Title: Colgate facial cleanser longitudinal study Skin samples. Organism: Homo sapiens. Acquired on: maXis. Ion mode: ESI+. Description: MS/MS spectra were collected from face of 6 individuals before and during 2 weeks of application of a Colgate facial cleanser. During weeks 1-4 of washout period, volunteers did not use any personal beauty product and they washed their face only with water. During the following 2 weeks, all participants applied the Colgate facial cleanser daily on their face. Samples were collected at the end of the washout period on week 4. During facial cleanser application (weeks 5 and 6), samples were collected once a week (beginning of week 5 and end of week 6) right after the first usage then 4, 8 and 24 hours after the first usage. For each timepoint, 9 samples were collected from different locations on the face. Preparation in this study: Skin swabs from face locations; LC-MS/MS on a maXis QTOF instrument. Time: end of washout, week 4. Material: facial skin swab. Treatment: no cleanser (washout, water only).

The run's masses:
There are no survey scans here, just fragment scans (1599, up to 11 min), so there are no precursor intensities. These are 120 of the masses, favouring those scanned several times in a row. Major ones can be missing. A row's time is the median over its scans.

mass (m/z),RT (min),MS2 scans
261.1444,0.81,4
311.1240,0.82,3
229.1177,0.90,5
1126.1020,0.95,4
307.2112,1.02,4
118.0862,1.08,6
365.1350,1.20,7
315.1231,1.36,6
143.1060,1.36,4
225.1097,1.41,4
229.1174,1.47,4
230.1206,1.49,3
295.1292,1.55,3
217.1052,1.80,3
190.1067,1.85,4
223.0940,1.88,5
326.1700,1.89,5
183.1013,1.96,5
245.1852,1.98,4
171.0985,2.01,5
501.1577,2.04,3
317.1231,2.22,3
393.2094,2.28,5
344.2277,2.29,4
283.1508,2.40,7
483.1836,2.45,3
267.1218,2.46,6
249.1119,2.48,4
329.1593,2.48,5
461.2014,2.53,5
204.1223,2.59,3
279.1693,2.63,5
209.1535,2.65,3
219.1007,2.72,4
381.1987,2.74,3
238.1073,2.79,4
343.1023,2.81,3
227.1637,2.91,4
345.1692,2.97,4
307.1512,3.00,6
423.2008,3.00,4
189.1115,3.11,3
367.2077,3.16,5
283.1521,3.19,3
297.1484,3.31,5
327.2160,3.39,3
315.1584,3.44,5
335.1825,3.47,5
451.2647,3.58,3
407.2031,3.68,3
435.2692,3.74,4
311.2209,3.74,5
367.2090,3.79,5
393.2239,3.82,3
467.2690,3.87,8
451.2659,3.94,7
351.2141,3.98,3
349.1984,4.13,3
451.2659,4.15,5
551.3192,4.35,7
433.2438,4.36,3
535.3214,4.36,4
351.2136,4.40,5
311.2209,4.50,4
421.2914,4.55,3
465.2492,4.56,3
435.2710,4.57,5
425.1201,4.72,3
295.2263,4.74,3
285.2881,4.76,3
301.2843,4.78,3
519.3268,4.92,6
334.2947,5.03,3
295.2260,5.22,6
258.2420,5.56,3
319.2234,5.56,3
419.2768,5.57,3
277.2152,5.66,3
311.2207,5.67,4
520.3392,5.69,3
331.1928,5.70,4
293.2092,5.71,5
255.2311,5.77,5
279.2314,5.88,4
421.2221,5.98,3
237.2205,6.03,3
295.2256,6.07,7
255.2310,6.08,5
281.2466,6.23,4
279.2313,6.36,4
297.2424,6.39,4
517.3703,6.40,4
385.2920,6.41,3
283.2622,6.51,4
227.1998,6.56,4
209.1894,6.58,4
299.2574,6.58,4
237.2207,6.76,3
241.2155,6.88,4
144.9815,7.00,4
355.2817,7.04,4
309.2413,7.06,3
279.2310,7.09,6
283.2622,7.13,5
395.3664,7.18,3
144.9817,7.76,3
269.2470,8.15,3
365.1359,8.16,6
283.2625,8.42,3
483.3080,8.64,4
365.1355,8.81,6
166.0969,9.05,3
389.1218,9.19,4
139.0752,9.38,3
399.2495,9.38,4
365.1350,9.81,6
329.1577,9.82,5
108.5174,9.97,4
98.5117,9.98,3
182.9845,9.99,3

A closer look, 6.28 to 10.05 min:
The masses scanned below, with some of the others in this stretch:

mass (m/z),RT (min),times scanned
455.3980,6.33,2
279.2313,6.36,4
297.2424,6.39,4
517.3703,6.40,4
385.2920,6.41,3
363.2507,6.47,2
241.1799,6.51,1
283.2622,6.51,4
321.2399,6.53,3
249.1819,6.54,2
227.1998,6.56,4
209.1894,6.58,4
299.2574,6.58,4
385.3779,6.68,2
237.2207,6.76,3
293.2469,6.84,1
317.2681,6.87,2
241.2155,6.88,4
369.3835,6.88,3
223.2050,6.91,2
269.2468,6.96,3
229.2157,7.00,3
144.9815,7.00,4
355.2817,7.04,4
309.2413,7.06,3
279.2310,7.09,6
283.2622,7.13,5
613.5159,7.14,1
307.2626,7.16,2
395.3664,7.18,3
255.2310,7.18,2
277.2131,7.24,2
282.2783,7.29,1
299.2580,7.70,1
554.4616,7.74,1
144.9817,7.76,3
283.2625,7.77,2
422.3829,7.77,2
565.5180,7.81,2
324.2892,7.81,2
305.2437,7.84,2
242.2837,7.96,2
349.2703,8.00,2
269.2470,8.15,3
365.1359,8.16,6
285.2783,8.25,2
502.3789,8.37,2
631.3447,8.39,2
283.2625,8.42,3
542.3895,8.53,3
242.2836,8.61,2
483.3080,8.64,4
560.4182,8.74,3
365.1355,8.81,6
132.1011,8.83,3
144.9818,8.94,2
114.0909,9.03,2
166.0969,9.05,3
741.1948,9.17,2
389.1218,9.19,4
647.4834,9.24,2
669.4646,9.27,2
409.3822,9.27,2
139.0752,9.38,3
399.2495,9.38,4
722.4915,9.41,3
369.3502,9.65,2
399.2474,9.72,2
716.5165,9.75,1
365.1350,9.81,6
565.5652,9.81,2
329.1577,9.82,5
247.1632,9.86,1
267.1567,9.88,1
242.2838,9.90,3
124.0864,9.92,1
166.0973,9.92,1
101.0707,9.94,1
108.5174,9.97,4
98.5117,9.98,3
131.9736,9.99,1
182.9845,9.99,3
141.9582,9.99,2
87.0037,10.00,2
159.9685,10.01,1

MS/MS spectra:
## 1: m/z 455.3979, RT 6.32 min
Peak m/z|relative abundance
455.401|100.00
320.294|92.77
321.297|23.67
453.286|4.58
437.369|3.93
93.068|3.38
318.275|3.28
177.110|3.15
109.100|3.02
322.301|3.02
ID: Ranked ion formulas (unconfirmed): C30H51N2O+ 0.23.

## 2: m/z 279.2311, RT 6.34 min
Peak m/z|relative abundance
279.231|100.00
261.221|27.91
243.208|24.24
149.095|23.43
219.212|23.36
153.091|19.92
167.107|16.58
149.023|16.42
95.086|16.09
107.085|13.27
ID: The ion is C18H31O2+. Estimated probability 1.00. Likely class: Fatty Acyls.
Peak formulas, by exact mass:
279.231: C18H31O2+ (precursor)
261.221: C18H29O+ (loss of H2O)
243.208: C18H27+ (loss of 2 H2O)
219.212: C16H27+ (loss of C2H4O2)
167.107: C10H15O2+ (loss of C8H16)
153.091: C9H13O2+ (loss of C9H18)
149.095: C10H13O+ (loss of C8H18O)
107.085: C8H11+ (loss of C10H20O2)
95.086: C7H11+ (loss of C11H20O2)

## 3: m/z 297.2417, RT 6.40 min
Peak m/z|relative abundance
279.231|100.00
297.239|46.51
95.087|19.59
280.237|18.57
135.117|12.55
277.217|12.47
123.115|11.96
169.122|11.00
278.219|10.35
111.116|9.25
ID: The ion is C18H33O3+. Estimated probability 1.00.
Peak formulas, by exact mass:
297.239: C18H33O3+ (precursor)
279.231: C18H31O2+ (loss of H2O)
169.122: C10H17O2+ (loss of C8H16O)
135.117: C10H15+ (loss of C8H18O3)
111.116: C8H15+ (loss of C10H18O3)
95.087: C7H11+

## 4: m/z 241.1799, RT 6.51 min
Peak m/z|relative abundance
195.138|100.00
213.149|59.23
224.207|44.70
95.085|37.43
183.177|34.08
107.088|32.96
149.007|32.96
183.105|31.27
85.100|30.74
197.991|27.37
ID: Ion formula probably C14H25O3+. Some main peaks are unassigned, so the spectrum may be mixed.

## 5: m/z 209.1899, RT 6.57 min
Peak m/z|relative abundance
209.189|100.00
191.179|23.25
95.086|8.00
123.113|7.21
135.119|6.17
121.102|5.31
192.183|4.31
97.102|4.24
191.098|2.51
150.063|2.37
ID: The ion is C14H25O+. Estimated probability 1.00.
Peak formulas, by exact mass:
209.189: C14H25O+ (precursor)
191.179: C14H23+ (loss of H2O)
121.102: C9H13+ (loss of C5H12O)
97.102: C7H13+ (loss of C7H12O)
95.086: C7H11+ (loss of C7H14O)

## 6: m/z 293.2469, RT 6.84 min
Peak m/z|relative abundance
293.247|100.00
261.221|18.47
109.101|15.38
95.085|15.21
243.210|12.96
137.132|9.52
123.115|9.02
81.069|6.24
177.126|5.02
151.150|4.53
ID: C19H33O2+; most likely C19H32O2 as [M+H]+. No structure assigned. Estimated probability 0.85. Likely class: Fatty Acyls.
Peak formulas, by exact mass:
293.247: C19H33O2+ (precursor)
261.221: C18H29O+ (loss of CH4O)
243.210: C18H27+
177.126: C12H17O+ (loss of C7H16O)
137.132: C10H17+ (loss of C9H16O2)
123.115: C9H15+ (loss of C10H18O2)
109.101: C8H13+ (loss of C11H20O2)
95.085: C7H11+ (loss of C12H22O2)
81.069: C6H9+

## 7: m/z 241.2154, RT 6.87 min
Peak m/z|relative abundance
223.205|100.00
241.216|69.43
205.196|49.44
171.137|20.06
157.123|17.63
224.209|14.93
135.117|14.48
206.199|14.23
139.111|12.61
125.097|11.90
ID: C15H29O2+; most likely C15H28O2 as [M+H]+. No structure assigned. Estimated probability 0.94.
Peak formulas, by exact mass:
241.216: C15H29O2+ (precursor)
223.205: C15H27O+ (loss of H2O)
205.196: C15H25+ (loss of 2 H2O)
171.137: C10H19O2+ (loss of C5H10)
157.123: C9H17O2+ (loss of C6H12)
139.111: C9H15O+ (loss of C6H14O)
125.097: C8H13O+ (loss of C7H16O)

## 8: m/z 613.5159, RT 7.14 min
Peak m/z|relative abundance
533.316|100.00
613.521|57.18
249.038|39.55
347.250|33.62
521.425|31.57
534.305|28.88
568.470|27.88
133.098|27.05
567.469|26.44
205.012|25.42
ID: Ion formula probably C40H69O4+. Another ion of the same compound would help confirm this. Some main peaks are unassigned, so the spectrum may be mixed.

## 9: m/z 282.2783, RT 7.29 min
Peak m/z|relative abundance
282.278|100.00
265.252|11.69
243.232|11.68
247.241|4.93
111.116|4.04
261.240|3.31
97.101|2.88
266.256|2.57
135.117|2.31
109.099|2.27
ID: C18H36NO+; most likely C18H35NO as [M+H]+. No structure assigned. Estimated probability 0.87. Likely class: Fatty Acyls.
Peak formulas, by exact mass:
282.278: C18H36NO+ (precursor)
265.252: C18H33O+ (loss of NH3)
247.241: C18H31+ (loss of H2O + NH3)
135.117: C10H15+
111.116: C8H15+ (loss of C10H21NO)
97.101: C7H13+ (loss of C11H23NO)

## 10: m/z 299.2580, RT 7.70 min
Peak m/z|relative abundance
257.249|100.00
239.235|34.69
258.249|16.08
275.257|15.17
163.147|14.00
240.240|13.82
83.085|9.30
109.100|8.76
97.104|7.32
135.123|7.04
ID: C18H35O3+; most likely C18H34O3 as [M+H]+. No structure assigned. Estimated probability 0.73.
Peak formulas, by exact mass:
257.249: C16H33O2+ (loss of C2H2O)
239.235: C16H31O+ (loss of C2H4O2)
163.147: C12H19+
109.100: C8H13+ (loss of C10H22O3)
83.085: C6H11+
Ranked candidates for C18H34O3 [M+H]+:
FA 18:1+1O, CCCCCCCCC1OC1CCCCCCCC(=O)O (0.10)
something else (0.90)

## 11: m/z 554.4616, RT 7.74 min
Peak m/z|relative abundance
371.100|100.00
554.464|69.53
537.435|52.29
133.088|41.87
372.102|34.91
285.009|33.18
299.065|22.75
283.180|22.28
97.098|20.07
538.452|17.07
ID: Ion formula probably C29H64NO8+. This scan alone may not settle the call.

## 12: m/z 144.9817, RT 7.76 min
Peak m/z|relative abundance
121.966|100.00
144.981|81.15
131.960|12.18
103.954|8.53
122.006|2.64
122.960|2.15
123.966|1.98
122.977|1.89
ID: Likely inorganic or metal-containing ion. Estimated probability 0.80.

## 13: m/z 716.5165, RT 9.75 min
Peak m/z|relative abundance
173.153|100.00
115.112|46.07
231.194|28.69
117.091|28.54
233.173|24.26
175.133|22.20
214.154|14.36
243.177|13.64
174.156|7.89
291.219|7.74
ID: Ion formula probably C35H74NO13+. This spectrum alone may not be enough to confirm it. Estimated probability 0.69.
Peak formulas, by exact mass:
233.173: C12H25O4+
231.194: C13H27O3+
175.133: C9H19O3+
173.153: C10H21O2+
117.091: C6H13O2+
115.112: C7H15O+
Ranked candidates for C35H70O13 [M+NH4]+:
CCCCCCCCCCCCCOCCOCCOCCOCCOCCOCCOCCOCCOCCOCCOCC(=O)O (0.31)
something else (0.69)

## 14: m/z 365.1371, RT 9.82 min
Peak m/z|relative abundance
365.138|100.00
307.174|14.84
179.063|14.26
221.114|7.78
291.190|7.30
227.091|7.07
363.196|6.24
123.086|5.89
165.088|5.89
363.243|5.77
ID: Ion formula probably C20H22NaO5+. Another ion of the same compound would help confirm this.

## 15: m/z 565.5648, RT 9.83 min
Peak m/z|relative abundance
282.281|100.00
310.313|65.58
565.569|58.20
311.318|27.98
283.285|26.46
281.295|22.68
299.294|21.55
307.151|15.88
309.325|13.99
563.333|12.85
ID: The ion is C36H73N2O2+. This scan alone may not settle the call.

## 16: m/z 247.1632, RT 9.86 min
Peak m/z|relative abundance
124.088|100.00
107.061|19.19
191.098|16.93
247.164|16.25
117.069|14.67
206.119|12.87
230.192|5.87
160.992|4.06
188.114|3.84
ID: Ion formula probably C11H23N2O4+. This scan alone may not settle the call. Estimated probability 0.55.
Peak formulas, by exact mass:
247.164: C11H23N2O4+ (precursor)
117.069: C9H9+
107.061: C6H7N2+

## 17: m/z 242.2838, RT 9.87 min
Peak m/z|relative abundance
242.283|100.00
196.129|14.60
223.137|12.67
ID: The ion is C16H36N+. This scan alone may not settle the call.

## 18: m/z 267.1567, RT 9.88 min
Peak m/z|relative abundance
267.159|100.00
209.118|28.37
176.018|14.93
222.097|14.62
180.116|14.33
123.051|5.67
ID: Ion formula probably C15H23O4+. This scan alone may not settle the call.

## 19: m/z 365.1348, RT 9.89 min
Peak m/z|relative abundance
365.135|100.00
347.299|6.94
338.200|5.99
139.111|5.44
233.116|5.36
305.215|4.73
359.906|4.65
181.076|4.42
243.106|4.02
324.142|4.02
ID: Ion formula probably C20H22NaO5+. Another ion of the same compound would help confirm this.

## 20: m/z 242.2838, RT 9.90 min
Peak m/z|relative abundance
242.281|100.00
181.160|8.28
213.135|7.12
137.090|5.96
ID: The ion is C16H36N+.

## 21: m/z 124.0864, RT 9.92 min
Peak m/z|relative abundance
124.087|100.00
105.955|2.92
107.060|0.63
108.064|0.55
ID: C6H10N3+; most likely C6H9N3 as [M+H]+. No structure assigned.

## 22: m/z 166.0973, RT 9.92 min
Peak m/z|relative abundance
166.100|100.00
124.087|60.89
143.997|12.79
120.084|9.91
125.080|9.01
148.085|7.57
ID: Ranked ion formulas (unconfirmed): C8H12N3O+ 0.50. Precursor loses C2H2O to 124.087.

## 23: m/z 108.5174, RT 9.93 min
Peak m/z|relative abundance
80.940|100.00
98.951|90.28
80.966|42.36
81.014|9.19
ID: Likely inorganic or metal-containing ion. This scan alone may not settle the call. Estimated probability 0.76.

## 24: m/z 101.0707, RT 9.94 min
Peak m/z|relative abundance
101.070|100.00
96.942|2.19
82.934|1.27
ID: Ion formula probably C4H9N2O+. This scan alone may not settle the call.

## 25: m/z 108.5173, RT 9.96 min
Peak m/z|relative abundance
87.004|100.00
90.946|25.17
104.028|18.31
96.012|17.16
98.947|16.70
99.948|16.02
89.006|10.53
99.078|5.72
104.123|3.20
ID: Likely inorganic or metal-containing ion. This scan alone may not settle the call. Estimated probability 0.77.

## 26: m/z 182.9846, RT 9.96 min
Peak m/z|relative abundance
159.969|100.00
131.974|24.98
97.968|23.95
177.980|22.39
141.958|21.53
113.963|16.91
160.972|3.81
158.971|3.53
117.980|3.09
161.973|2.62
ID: Likely inorganic or metal-containing ion. Estimated probability 0.80.

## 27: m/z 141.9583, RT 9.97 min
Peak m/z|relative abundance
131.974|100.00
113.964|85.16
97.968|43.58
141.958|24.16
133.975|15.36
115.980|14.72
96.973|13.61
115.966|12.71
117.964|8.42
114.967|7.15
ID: Likely inorganic or metal-containing ion. Estimated probability 0.80.

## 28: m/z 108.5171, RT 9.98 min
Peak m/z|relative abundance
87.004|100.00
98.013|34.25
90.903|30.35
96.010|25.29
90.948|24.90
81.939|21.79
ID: Likely inorganic or metal-containing ion. This scan alone may not settle the call. Estimated probability 0.77.

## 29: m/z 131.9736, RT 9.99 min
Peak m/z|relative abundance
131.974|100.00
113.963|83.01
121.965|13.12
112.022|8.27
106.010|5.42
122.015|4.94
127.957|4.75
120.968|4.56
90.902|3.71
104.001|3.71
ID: Probably not a sample metabolite as such: iron adduct ion, FeC2H6NO2+. This scan alone may not settle the call. Estimated probability 0.95.

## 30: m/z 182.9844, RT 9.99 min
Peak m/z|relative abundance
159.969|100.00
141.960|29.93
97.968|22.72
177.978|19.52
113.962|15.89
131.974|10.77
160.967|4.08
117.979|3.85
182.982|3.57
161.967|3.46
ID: Likely inorganic or metal-containing ion. Estimated probability 0.80.

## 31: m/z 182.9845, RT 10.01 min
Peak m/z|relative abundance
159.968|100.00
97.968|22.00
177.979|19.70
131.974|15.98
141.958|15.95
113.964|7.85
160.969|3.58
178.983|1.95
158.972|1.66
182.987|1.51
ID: Likely inorganic or metal-containing ion. Estimated probability 0.80.

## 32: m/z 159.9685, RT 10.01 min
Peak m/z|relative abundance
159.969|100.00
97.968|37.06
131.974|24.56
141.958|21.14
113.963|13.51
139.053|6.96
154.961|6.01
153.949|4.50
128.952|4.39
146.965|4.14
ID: Likely inorganic or metal-containing ion. Estimated probability 0.80.

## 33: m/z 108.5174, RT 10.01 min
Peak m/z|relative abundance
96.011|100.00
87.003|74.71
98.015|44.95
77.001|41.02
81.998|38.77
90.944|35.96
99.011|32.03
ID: Likely inorganic or metal-containing ion. This scan alone may not settle the call. Estimated probability 0.75.

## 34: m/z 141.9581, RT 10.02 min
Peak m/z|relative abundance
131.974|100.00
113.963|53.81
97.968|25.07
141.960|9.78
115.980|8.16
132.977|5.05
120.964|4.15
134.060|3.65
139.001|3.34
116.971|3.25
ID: Likely inorganic or metal-containing ion. Estimated probability 0.80.

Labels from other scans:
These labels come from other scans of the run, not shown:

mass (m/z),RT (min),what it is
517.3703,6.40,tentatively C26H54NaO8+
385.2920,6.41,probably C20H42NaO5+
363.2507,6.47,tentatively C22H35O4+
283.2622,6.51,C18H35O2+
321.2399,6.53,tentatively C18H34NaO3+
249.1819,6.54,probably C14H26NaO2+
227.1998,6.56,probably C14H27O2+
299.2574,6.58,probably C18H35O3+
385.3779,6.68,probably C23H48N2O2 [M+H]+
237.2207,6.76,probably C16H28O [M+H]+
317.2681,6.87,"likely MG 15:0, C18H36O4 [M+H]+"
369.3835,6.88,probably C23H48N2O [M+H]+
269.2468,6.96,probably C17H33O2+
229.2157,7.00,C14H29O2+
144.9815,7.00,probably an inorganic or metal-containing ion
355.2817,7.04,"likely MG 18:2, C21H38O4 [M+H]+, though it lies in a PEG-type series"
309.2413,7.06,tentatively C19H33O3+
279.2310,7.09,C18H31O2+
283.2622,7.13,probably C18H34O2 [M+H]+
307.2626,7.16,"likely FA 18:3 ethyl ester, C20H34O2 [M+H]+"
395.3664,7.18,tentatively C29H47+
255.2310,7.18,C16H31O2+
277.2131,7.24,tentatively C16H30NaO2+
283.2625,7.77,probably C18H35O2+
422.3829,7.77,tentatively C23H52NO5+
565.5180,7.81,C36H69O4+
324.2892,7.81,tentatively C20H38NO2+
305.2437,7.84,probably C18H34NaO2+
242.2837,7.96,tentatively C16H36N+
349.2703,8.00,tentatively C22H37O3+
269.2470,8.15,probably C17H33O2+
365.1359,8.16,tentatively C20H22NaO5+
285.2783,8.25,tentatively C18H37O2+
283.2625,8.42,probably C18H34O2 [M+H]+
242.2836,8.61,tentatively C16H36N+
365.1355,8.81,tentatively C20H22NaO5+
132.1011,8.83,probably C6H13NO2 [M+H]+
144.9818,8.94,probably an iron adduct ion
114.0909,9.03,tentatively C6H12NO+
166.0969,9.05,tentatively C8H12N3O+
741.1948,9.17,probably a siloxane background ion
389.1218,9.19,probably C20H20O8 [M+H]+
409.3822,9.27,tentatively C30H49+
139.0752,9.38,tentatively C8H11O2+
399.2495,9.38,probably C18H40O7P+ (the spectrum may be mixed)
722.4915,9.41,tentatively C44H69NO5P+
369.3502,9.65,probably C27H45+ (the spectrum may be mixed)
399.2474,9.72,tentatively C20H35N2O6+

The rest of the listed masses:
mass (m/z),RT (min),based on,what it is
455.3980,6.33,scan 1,unknown
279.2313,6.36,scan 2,C18H31O2+
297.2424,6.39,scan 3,C18H33O3+
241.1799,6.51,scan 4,tentatively C14H25O3+ (the spectrum may be mixed)
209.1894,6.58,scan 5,C14H25O+
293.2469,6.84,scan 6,probably C19H32O2 [M+H]+
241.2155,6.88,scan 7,probably C15H28O2 [M+H]+
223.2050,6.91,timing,probably [M+H-H2O]+ of the molecule that gives 241.2155 (C15H28O2)
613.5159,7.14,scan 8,tentatively C40H69O4+ (the spectrum may be mixed)
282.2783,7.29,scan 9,probably C18H35NO [M+H]+
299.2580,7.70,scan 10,probably C18H34O3 [M+H]+
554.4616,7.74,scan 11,tentatively C29H64NO8+
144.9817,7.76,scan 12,probably an inorganic or metal-containing ion
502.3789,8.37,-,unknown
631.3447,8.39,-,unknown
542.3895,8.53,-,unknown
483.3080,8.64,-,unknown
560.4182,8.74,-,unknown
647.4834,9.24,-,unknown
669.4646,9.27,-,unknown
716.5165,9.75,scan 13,tentatively C35H74NO13+
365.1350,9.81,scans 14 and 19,tentatively C20H22NaO5+
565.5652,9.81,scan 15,probably C36H73N2O2+
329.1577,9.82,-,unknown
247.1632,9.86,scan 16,tentatively C11H23N2O4+
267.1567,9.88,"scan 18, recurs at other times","tentatively C15H23O4+ (perhaps background, or a peak's tail)"
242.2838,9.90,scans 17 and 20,probably C16H36N+
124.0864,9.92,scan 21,probably C6H9N3 [M+H]+
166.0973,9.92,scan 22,unknown
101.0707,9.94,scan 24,tentatively C4H9N2O+
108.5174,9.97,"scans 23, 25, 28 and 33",probably an inorganic or metal-containing ion
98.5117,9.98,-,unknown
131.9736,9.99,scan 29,probably an iron adduct ion
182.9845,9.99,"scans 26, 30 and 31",probably an inorganic or metal-containing ion
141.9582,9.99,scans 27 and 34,probably an inorganic or metal-containing ion
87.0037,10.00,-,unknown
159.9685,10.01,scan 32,probably an inorganic or metal-containing ion

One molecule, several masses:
- At 6.88 min, 2 masses probably come from one molecule, C15H28O2: 241.2155 [M+H]+ and 223.2050 [M+H-H2O]+.